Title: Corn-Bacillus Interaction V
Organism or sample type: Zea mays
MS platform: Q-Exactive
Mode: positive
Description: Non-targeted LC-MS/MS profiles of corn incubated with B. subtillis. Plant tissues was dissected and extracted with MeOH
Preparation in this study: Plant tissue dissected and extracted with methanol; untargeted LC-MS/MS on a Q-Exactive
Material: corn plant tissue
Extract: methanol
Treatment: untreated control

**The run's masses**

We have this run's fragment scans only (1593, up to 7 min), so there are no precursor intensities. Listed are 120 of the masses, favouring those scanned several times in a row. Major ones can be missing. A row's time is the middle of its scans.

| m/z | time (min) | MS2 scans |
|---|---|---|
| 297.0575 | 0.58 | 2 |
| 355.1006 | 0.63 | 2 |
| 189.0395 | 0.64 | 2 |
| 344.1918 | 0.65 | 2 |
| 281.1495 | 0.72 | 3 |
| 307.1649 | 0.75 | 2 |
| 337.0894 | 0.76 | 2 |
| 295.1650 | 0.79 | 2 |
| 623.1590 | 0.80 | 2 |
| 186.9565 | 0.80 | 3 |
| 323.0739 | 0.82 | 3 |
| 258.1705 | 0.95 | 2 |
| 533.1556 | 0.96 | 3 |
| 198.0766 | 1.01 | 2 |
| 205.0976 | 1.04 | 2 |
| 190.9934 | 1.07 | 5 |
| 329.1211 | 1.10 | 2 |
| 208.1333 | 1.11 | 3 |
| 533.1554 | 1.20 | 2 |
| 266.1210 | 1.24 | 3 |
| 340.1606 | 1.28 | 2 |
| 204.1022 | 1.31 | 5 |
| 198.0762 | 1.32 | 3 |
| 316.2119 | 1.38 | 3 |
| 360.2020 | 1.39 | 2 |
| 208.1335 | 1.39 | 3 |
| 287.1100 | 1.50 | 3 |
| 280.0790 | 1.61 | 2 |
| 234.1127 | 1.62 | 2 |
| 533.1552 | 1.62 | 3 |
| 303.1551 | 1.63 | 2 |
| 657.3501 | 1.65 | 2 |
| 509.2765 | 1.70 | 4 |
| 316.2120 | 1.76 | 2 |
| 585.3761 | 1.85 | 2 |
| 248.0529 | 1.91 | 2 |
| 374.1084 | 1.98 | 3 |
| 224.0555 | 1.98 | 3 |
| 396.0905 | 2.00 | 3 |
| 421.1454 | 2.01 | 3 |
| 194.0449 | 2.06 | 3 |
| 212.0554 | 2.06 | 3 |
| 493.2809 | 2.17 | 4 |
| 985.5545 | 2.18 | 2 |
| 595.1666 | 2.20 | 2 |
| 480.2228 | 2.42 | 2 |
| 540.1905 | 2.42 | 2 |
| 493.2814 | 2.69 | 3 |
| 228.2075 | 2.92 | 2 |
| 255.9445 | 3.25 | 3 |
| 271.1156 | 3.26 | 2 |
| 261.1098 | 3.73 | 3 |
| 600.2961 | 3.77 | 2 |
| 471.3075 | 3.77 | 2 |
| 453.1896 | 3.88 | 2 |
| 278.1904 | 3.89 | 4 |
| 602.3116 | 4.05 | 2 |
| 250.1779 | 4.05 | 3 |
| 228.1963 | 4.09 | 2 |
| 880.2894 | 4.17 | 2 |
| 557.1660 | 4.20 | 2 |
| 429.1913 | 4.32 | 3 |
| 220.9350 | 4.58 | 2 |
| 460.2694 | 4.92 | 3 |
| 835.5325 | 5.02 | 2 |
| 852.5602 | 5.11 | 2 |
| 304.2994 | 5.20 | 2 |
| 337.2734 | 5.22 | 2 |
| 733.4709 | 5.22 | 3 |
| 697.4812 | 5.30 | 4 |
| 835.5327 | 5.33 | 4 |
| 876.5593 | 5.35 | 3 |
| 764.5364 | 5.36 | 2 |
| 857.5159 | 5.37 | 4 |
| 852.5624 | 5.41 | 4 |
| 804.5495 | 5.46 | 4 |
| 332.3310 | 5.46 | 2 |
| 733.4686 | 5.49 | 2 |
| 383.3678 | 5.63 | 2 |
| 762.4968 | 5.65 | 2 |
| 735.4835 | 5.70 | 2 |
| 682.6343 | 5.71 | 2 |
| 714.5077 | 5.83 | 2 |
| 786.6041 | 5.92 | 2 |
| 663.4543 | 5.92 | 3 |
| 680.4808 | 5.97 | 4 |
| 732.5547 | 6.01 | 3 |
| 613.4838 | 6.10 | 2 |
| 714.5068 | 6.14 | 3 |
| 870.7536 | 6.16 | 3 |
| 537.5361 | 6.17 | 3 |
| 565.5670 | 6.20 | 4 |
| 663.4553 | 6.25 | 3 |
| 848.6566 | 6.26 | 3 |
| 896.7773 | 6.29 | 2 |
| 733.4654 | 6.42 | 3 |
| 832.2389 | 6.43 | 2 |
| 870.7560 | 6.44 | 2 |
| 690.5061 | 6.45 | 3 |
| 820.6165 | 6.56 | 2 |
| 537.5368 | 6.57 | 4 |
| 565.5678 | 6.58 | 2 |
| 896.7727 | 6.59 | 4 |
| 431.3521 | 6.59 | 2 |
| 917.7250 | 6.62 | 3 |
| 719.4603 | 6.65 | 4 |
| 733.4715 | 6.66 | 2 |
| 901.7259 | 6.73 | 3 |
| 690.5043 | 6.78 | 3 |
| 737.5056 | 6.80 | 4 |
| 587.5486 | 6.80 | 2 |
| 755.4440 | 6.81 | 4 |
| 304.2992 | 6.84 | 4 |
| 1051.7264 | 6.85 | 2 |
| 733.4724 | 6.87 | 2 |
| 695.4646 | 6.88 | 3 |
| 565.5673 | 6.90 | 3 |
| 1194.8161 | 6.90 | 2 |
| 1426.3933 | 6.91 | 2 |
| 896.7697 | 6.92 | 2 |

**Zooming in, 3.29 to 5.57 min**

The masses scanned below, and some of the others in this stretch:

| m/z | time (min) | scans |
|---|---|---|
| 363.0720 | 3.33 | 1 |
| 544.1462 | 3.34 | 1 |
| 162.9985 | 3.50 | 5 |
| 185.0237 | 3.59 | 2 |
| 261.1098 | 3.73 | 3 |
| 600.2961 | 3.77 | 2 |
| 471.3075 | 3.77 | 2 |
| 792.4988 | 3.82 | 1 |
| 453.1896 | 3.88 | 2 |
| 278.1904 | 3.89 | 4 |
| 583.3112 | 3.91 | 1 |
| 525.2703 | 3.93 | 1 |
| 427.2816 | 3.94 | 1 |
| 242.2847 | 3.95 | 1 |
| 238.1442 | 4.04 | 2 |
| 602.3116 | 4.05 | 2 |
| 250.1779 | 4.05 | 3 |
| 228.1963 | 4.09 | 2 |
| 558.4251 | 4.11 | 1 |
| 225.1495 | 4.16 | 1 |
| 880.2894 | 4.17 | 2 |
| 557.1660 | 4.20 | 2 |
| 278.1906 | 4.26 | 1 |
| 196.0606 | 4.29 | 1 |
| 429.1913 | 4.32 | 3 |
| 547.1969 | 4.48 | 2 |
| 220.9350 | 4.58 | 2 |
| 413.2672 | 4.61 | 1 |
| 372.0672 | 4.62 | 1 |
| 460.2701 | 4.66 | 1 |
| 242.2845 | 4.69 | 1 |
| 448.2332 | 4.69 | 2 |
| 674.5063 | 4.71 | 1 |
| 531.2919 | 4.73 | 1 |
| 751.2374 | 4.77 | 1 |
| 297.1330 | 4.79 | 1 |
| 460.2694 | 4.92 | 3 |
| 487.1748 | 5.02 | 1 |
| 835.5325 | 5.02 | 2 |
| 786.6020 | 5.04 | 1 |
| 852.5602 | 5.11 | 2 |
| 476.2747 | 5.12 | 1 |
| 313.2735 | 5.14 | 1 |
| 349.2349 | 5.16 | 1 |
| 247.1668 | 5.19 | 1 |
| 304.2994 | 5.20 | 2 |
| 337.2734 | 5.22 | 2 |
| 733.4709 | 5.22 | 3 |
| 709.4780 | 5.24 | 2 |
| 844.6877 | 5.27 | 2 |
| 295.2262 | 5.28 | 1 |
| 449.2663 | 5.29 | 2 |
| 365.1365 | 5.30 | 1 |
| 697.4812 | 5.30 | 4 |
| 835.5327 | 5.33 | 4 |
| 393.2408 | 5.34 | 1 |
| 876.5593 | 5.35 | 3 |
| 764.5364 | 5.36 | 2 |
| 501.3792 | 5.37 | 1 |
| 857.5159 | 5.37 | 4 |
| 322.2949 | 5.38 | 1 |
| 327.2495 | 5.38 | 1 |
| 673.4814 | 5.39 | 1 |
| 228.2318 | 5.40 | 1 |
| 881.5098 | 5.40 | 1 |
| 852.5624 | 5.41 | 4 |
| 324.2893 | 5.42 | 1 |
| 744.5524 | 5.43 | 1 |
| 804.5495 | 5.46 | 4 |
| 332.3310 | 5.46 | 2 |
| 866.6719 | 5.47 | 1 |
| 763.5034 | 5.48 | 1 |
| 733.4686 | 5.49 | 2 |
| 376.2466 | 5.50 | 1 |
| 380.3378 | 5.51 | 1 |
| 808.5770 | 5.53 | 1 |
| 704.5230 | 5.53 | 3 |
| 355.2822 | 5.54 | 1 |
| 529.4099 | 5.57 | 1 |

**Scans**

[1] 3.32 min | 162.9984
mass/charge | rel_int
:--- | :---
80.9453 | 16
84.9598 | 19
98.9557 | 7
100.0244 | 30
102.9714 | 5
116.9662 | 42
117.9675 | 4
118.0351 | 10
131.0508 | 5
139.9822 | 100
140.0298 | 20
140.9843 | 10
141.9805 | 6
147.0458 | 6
Reads as inorganic or metal-containing ion. This scan alone may not settle the call. (p = 0.78)

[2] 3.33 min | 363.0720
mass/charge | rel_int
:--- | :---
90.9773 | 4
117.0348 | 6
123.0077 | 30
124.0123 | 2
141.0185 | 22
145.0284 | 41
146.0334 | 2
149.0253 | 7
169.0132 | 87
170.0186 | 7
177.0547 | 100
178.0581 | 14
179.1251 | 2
Ion C17H15O9+, likely [M+H]+ of C17H14O9; structure open. (p = 0.81).
Peak formulas, by exact mass: m/z 141.0185 C6H5O4+; m/z 145.0284 C9H5O2+; m/z 169.0132 C7H5O5+; m/z 177.0547 C10H9O3+

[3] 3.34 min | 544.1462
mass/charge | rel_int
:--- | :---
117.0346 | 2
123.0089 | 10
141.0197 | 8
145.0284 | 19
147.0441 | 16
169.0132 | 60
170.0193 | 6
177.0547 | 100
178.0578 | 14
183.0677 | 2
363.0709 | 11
Ion C26H26NO12+, likely [M+NH4]+ of C26H22O12; structure open. (p = 0.73).
Peak formulas, by exact mass: m/z 145.0284 C9H5O2+; m/z 147.0441 C9H7O2+; m/z 169.0132 C7H5O5+; m/z 177.0547 C10H9O3+; m/z 363.0709 C17H15O9+

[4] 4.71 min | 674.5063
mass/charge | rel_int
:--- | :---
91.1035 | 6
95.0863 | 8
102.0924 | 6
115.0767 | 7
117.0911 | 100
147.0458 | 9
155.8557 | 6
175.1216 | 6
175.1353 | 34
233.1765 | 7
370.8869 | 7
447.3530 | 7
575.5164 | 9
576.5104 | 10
Ion formula C33H72NO12+; adduct and structure open. Another ion of the same compound would help confirm this. (p = 0.90).
Peak formulas, by exact mass: m/z 95.0863 C7H11+; m/z 117.0911 C6H13O2+; m/z 175.1353 C12H17N+•

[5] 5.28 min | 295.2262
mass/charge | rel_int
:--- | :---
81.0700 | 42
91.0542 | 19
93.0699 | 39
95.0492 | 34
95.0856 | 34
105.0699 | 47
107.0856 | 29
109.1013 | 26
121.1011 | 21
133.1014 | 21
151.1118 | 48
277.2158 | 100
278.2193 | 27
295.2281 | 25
Ion C18H31O3+, likely [M+H]+ of C18H30O3; structure open. (p = 0.97).
Peak formulas, by exact mass: m/z 81.0700 C6H9+; m/z 91.0542 C7H7+; m/z 93.0699 C7H9+; m/z 95.0492 C6H7O+; m/z 95.0856 C7H11+; m/z 105.0699 C8H9+; m/z 107.0856 C8H11+; m/z 109.1013 C8H13+; m/z 121.1011 C9H13+; m/z 133.1014 C10H13+; m/z 151.1118 C10H15O+; m/z 277.2158 C18H29O2+ (H2O lost); m/z 295.2281 C18H31O3+ precursor

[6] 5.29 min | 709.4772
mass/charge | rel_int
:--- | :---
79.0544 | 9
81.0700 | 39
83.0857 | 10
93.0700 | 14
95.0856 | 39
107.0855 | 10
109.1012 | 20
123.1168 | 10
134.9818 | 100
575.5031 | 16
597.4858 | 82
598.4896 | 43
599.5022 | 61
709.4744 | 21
Ion C38H71NaO8P+, likely [M+Na]+ of C38H71O8P; structure open. (p = 0.94). Class: Glycerophospholipids.
Peak formulas, by exact mass: m/z 79.0544 C6H7+; m/z 81.0700 C6H9+; m/z 83.0857 C6H11+; m/z 93.0700 C7H9+; m/z 95.0856 C7H11+; m/z 107.0855 C8H11+; m/z 109.1012 C8H13+; m/z 123.1168 C9H15+; m/z 134.9818 CH5NaO4P+; m/z 599.5022 C37H68NaO4+; m/z 709.4744 C38H71NaO8P+ precursor

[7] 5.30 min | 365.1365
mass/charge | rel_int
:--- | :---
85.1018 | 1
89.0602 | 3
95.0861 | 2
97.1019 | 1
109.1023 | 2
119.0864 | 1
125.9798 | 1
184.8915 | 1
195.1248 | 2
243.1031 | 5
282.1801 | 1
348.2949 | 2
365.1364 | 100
Ion formula C20H22NaO5+; adduct and structure open. Another ion of the same compound would help confirm this.

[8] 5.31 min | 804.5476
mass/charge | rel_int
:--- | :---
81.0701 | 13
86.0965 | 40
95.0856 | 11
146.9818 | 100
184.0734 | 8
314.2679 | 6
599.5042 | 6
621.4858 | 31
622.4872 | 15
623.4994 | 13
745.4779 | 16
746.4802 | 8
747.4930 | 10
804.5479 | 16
A weak lead: PC 36:4, C44H80NO8P, [M+Na]+. (p = 0.59).
Peak formulas, by exact mass: m/z 81.0701 C6H9+; m/z 86.0965 C5H12N+; m/z 95.0856 C7H11+; m/z 146.9818 C2H5NaO4P+; m/z 314.2679 C18H36NO3+; m/z 745.4779 C41H71NaO8P+ (C3H9N lost); m/z 747.4930 C41H73NaO8P+ (C3H7N lost); m/z 804.5479 C44H80NNaO8P+ precursor

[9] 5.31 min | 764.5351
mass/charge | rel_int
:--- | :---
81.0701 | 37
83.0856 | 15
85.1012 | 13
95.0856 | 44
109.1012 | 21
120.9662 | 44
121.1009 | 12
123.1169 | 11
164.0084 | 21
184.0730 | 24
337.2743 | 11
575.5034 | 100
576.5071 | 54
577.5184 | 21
Small ions: 123.1169 C9H15+, 121.1009 C9H13+, 109.1012 C8H13+, 95.0856 C7H11+, 85.1012 C6H13+, 83.0856 C6H11+, 81.0701 C6H9+. Formula: undetermined. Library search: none.

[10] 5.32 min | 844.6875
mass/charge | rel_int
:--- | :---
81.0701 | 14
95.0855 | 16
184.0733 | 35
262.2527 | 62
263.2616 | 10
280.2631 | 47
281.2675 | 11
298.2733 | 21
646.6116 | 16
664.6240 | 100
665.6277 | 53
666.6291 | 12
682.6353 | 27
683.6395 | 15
Mass differences fit C6H10O5 to 682.6353, C6H12O6 to 664.6240. Small ions: 95.0855 C7H11+, 81.0701 C6H9+. Formula: undetermined. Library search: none.

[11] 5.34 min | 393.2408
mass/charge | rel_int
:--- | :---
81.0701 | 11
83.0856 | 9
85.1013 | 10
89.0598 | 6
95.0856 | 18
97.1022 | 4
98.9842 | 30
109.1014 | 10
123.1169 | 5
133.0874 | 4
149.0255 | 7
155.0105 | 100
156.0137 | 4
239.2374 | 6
Ion formula C19H38O6P+; adduct and structure open. (p = 0.99). Class: Glycerophospholipids.
Peak formulas, by exact mass: m/z 81.0701 C6H9+; m/z 83.0856 C6H11+; m/z 85.1013 C6H13+; m/z 89.0598 C4H9O2+; m/z 95.0856 C7H11+; m/z 98.9842 H4O4P+; m/z 109.1014 C8H13+; m/z 123.1169 C9H15+; m/z 155.0105 C3H8O5P+; m/z 239.2374 C16H31O+

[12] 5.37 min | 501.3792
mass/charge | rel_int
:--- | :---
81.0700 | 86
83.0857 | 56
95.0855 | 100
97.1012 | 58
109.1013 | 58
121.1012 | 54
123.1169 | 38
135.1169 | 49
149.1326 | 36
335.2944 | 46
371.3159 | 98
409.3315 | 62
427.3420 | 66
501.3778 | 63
Ion C28H53O7+; neutral C28H52O7, RDBE 3; structure open.
Peak formulas, by exact mass: m/z 81.0700 C6H9+; m/z 83.0857 C6H11+; m/z 95.0855 C7H11+; m/z 97.1012 C7H13+; m/z 109.1013 C8H13+; m/z 121.1012 C9H13+; m/z 123.1169 C9H15+; m/z 135.1169 C10H15+; m/z 149.1326 C11H17+; m/z 335.2944 C22H39O2+; m/z 371.3159 C22H43O4+; m/z 409.3315 C25H45O4+ (C3H8O3 lost); m/z 427.3420 C25H47O5+ (C3H6O2 lost); m/z 501.3778 C28H53O7+ precursor

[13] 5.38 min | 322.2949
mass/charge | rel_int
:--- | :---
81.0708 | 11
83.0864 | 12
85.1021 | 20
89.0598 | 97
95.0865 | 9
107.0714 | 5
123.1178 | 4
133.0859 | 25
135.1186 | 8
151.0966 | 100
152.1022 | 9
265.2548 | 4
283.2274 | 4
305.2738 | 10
Tentatively 2-[2-(2-undecoxyethoxy)ethoxy]ethanol, CCCCCCCCCCCOCCOCCOCCO or a related isomer (C17H36O4, [M+NH4]+). (p = 0.67).
Peak formulas, by exact mass: m/z 81.0708 C6H9+; m/z 83.0864 C6H11+; m/z 85.1021 C6H13+; m/z 95.0865 C7H11+; m/z 123.1178 C9H15+; m/z 151.0966 C6H15O4+

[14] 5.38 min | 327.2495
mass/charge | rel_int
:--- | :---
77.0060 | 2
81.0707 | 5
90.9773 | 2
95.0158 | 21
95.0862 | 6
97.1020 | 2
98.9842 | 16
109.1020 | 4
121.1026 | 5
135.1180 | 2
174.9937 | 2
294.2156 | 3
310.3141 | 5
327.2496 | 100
Elutes with scan 13, and the two masses fit one molecule, C17H36O4, as [M+NH4]+ there and [M+Na]+ here. Without that clue: Small ions: 109.1020 C8H13+, 97.1020 C7H13+, 95.0862 C7H11+, 81.0707 C6H9+. Formula: undetermined. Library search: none.

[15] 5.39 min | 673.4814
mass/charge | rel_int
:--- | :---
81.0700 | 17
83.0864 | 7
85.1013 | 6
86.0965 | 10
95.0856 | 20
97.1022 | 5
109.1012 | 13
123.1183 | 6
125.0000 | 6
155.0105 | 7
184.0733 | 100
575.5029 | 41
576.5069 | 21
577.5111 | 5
Mass differences fit H3PO4 to 575.5029. Small ions: 109.1012 C8H13+, 95.0856 C7H11+, 86.0965 C5H12N+, 85.1013 C6H13+, 83.0864 C6H11+, 81.0700 C6H9+. Formula: undetermined. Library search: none.

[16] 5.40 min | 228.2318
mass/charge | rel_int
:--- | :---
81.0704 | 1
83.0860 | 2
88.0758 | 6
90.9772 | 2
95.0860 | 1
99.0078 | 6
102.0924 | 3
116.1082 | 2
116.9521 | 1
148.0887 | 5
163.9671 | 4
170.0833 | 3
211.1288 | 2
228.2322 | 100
Ion C14H30NO+, likely [M+H]+ of C14H29NO; structure open.

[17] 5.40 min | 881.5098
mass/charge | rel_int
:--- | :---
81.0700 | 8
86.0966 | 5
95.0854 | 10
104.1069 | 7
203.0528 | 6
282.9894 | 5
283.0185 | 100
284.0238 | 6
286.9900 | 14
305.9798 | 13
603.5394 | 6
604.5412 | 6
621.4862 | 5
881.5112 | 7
Small ions: 104.1069 C5H14NO+, 95.0854 C7H11+, 81.0700 C6H9+. Formula: undetermined. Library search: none.

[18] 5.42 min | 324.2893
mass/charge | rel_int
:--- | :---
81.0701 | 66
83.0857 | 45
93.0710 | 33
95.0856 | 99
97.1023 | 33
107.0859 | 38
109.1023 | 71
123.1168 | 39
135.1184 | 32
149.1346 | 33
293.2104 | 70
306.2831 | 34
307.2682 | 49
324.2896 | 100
Ion formula C20H38NO2+; adduct and structure open. This scan alone may not settle the call.

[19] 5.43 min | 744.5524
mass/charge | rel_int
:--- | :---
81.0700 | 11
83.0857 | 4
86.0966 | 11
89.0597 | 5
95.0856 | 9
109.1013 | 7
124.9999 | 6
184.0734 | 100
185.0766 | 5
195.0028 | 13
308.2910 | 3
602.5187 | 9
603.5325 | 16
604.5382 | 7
Ion formula probably C41H79NO8P+. (p = 0.80).
Peak formulas, by exact mass: m/z 81.0700 C6H9+; m/z 83.0857 C6H11+; m/z 86.0966 C5H12N+; m/z 95.0856 C7H11+; m/z 109.1013 C8H13+; m/z 124.9999 C2H6O4P+; m/z 184.0734 C5H15NO4P+; m/z 603.5325 C39H71O4+

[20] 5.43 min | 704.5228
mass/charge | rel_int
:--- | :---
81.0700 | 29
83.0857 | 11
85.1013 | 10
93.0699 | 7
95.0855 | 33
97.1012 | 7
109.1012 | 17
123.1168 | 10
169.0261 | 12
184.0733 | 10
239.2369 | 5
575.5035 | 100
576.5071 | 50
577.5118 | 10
Ion C38H75NO8P+, likely [M+NH4]+ of C38H71O8P; structure open. (p = 0.97).
Peak formulas, by exact mass: m/z 81.0700 C6H9+; m/z 83.0857 C6H11+; m/z 85.1013 C6H13+; m/z 93.0699 C7H9+; m/z 95.0855 C7H11+; m/z 97.1012 C7H13+; m/z 109.1012 C8H13+; m/z 123.1168 C9H15+; m/z 169.0261 C4H10O5P+; m/z 184.0733 C5H15NO4P+; m/z 239.2369 C16H31O+; m/z 575.5035 C37H67O4+

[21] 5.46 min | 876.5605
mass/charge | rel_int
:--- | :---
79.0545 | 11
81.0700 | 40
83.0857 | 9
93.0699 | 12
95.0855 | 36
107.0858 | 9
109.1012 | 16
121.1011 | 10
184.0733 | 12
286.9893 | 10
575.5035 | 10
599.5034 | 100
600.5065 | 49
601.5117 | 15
A weak lead: PI 36:4, C45H79O13P, [M+NH4]+. (p = 0.55).
Peak formulas, by exact mass: m/z 79.0545 C6H7+; m/z 81.0700 C6H9+; m/z 83.0857 C6H11+; m/z 93.0699 C7H9+; m/z 95.0855 C7H11+; m/z 107.0858 C8H11+; m/z 109.1012 C8H13+; m/z 121.1011 C9H13+; m/z 184.0733 C5H15NO4P+; m/z 575.5035 C37H67O4+; m/z 599.5034 C39H67O4+

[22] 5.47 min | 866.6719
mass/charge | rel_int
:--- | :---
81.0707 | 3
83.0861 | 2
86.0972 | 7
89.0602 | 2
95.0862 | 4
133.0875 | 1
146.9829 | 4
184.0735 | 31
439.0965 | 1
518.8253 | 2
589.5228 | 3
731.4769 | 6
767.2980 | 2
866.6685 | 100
Small ions: 95.0862 C7H11+, 89.0602 C4H9O2+, 86.0972 C5H12N+, 83.0861 C6H11+, 81.0707 C6H9+. Formula: undetermined. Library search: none.

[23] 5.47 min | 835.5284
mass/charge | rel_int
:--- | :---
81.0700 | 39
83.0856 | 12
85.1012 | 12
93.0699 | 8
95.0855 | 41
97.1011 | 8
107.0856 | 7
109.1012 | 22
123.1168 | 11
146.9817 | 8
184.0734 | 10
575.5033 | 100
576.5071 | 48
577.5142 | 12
[M+H]+ of PI 34:2, C43H79O13P. (p = 0.93).
Peak formulas, by exact mass: m/z 81.0700 C6H9+; m/z 83.0856 C6H11+; m/z 85.1012 C6H13+; m/z 93.0699 C7H9+; m/z 95.0855 C7H11+; m/z 97.1011 C7H13+; m/z 107.0856 C8H11+; m/z 109.1012 C8H13+; m/z 123.1168 C9H15+; m/z 575.5033 C37H67O4+

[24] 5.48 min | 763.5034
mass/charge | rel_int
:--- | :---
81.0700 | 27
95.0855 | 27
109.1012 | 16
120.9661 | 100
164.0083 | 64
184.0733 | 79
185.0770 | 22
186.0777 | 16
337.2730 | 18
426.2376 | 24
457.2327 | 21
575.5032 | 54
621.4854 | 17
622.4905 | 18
Small ions: 109.1012 C8H13+, 95.0855 C7H11+, 81.0700 C6H9+. Formula: undetermined. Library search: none.

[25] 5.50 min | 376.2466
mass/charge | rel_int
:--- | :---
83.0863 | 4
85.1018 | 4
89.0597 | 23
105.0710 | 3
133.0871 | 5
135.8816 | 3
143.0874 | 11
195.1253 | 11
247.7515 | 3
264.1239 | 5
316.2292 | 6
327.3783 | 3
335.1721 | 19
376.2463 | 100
Ion formula C20H35NNaO4+; adduct and structure open. Another ion of the same compound would help confirm this.

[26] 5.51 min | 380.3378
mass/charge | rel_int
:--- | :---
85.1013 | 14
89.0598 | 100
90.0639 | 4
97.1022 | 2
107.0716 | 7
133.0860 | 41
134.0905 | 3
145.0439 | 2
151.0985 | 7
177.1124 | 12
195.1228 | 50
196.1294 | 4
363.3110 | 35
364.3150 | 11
Likely 3,6,9,12-Tetraoxatetracosan-1-ol, CCCCCCCCCCCCOCCOCCOCCOCCO or a close isomer (C20H42O5, [M+NH4]+). (p = 0.82). Class: Organooxygen compounds.
Peak formulas, by exact mass: m/z 85.1013 C6H13+; m/z 195.1228 C8H19O5+; m/z 363.3110 C20H43O5+ (NH3 lost)

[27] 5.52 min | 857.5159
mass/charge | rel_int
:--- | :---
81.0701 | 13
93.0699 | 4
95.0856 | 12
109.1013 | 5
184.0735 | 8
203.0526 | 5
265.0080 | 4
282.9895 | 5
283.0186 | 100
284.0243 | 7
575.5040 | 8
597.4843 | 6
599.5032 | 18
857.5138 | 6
Appears at about the same time as scan 23, and the two masses fit one molecule, C43H79O13P, as [M+H]+ there and [M+Na]+ here. [M+Na]+ of PI 34:2, C43H79O13P. (p = 0.95).
Peak formulas, by exact mass: m/z 81.0701 C6H9+; m/z 93.0699 C7H9+; m/z 95.0856 C7H11+; m/z 109.1013 C8H13+; m/z 203.0526 C6H12NaO6+; m/z 265.0080 C6H11NaO8P+; m/z 283.0186 C6H13NaO9P+; m/z 857.5138 C43H79NaO13P+ precursor

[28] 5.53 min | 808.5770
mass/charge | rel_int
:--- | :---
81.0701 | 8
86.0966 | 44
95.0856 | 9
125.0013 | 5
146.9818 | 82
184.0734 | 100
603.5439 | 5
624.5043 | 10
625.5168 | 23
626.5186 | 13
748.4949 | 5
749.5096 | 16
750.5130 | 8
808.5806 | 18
Small ions: 95.0856 C7H11+, 86.0966 C5H12N+, 81.0701 C6H9+. Formula: undetermined. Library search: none.

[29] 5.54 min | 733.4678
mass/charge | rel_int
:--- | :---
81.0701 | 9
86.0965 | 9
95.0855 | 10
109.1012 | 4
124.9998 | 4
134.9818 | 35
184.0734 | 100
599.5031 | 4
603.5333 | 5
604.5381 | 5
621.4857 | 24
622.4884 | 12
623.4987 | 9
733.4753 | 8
Small ions: 95.0855 C7H11+, 86.0965 C5H12N+, 81.0701 C6H9+. Formula: undetermined. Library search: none.

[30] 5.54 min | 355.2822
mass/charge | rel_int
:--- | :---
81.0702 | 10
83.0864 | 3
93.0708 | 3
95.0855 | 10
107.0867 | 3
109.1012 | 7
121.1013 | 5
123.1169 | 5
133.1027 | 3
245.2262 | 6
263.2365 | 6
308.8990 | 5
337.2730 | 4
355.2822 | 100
Ion C21H39O4+, likely [M+H]+ of C21H38O4; structure open. (p = 0.93).
Peak formulas, by exact mass: m/z 81.0702 C6H9+; m/z 83.0864 C6H11+; m/z 93.0708 C7H9+; m/z 95.0855 C7H11+; m/z 109.1012 C8H13+; m/z 121.1013 C9H13+; m/z 123.1169 C9H15+; m/z 245.2262 C18H29+; m/z 263.2365 C18H31O+ (C3H8O3 lost); m/z 337.2730 C21H37O3+ (H2O lost); m/z 355.2822 C21H39O4+ precursor

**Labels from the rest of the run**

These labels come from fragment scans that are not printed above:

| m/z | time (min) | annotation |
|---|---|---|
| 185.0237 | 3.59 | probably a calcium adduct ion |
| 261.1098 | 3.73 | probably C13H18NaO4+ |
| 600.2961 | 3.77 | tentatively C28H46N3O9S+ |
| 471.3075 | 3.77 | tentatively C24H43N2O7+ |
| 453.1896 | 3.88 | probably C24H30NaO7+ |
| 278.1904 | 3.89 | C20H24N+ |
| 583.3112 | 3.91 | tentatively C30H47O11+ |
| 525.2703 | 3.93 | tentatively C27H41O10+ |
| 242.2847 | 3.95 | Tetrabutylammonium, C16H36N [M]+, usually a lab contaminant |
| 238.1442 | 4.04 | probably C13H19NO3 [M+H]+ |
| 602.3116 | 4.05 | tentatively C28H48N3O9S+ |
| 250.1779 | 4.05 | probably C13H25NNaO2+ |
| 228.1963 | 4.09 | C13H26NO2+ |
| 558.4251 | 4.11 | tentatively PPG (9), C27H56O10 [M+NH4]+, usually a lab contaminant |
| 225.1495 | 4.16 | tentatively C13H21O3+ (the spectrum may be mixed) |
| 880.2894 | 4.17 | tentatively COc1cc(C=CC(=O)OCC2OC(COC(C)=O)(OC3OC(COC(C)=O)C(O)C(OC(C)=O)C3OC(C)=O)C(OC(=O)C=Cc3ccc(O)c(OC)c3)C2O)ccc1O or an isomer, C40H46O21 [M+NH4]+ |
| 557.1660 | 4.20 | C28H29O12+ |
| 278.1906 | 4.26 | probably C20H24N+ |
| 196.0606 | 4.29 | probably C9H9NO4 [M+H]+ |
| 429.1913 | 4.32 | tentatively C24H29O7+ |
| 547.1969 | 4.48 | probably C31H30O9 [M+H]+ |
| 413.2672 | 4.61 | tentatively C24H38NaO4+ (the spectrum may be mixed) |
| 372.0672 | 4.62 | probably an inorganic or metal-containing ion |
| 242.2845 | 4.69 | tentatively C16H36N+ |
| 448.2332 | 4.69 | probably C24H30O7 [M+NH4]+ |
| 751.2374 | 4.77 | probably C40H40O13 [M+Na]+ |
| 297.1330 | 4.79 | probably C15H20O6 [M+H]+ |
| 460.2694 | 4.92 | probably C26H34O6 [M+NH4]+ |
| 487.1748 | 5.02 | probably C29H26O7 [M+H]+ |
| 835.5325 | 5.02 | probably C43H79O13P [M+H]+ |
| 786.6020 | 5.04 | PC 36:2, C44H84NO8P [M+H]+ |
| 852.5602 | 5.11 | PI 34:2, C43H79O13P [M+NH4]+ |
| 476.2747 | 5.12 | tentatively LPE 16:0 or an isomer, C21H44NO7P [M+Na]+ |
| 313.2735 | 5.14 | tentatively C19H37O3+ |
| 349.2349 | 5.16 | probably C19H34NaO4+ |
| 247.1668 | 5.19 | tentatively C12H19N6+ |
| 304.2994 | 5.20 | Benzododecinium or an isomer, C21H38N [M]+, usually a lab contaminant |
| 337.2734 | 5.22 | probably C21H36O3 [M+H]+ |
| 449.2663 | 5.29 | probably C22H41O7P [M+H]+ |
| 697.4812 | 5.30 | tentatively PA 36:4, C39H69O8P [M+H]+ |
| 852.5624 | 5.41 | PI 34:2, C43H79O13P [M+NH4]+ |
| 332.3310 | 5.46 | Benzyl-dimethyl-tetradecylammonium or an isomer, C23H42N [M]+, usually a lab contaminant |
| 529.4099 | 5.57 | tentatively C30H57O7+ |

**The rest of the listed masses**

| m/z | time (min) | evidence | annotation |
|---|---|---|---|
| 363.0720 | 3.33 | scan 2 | probably C17H14O9 [M+H]+ |
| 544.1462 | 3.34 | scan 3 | probably C26H22O12 [M+NH4]+ |
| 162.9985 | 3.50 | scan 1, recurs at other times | probably an inorganic or metal-containing ion (perhaps background, or a peak's tail) |
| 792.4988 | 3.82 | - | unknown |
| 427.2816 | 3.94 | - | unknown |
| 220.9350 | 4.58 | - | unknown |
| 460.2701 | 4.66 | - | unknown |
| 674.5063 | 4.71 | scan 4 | probably C33H72NO12+ |
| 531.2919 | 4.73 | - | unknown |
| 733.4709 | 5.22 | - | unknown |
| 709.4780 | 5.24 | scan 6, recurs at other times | probably C38H71O8P [M+Na]+ (perhaps background, or a peak's tail) |
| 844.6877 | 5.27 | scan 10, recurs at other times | unknown (perhaps background, or a peak's tail) |
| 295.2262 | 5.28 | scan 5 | probably C18H30O3 [M+H]+ |
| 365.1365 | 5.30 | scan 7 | probably C20H22NaO5+ |
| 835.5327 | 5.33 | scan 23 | PI 34:2, C43H79O13P [M+H]+ |
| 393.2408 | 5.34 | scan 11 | C19H38O6P+ |
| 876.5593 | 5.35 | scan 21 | tentatively PI 36:4, C45H79O13P [M+NH4]+ |
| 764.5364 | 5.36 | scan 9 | unknown |
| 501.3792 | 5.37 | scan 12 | C28H53O7+ |
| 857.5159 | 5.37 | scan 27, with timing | probably [M+Na]+ of the molecule that gives 835.5327 (PI 34:2) |
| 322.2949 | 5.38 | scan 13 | tentatively 2-[2-(2-undecoxyethoxy)ethoxy]ethanol or an isomer, C17H36O4 [M+NH4]+, usually a lab contaminant |
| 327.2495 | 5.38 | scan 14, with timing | probably [M+Na]+ of the molecule that gives 322.2949 (tentatively 2-[2-(2-undecoxyethoxy)ethoxy]ethanol or an isomer), usually a lab contaminant |
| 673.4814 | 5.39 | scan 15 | unknown |
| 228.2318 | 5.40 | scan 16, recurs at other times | probably C14H29NO [M+H]+ (perhaps background, or a peak's tail) |
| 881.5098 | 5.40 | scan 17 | unknown |
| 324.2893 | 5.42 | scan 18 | probably C20H38NO2+ |
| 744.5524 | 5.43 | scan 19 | tentatively C41H79NO8P+ |
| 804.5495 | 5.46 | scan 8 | tentatively PC 36:4, C44H80NO8P [M+Na]+ |
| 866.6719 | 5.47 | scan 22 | unknown |
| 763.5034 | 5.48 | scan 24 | unknown |
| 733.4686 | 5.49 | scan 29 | unknown |
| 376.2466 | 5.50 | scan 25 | probably C20H35NNaO4+ |
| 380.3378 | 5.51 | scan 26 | likely 3,6,9,12-Tetraoxatetracosan-1-ol or an isomer, C20H42O5 [M+NH4]+, usually a lab contaminant |
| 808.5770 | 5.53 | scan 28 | unknown |
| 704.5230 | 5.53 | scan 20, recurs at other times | probably C38H71O8P [M+NH4]+ (perhaps background, or a peak's tail) |
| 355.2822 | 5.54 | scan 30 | probably C21H38O4 [M+H]+ |

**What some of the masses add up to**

- At 5.33 min, 2 masses probably come from one molecule, PI 34:2 (C43H79O13P): 835.5327 [M+H]+ and 857.5159 [M+Na]+.
- At 5.38 min, 2 masses probably come from one molecule, tentatively 2-[2-(2-undecoxyethoxy)ethoxy]ethanol or an isomer (C17H36O4), usually a lab contaminant: 322.2949 [M+NH4]+ and 327.2495 [M+Na]+.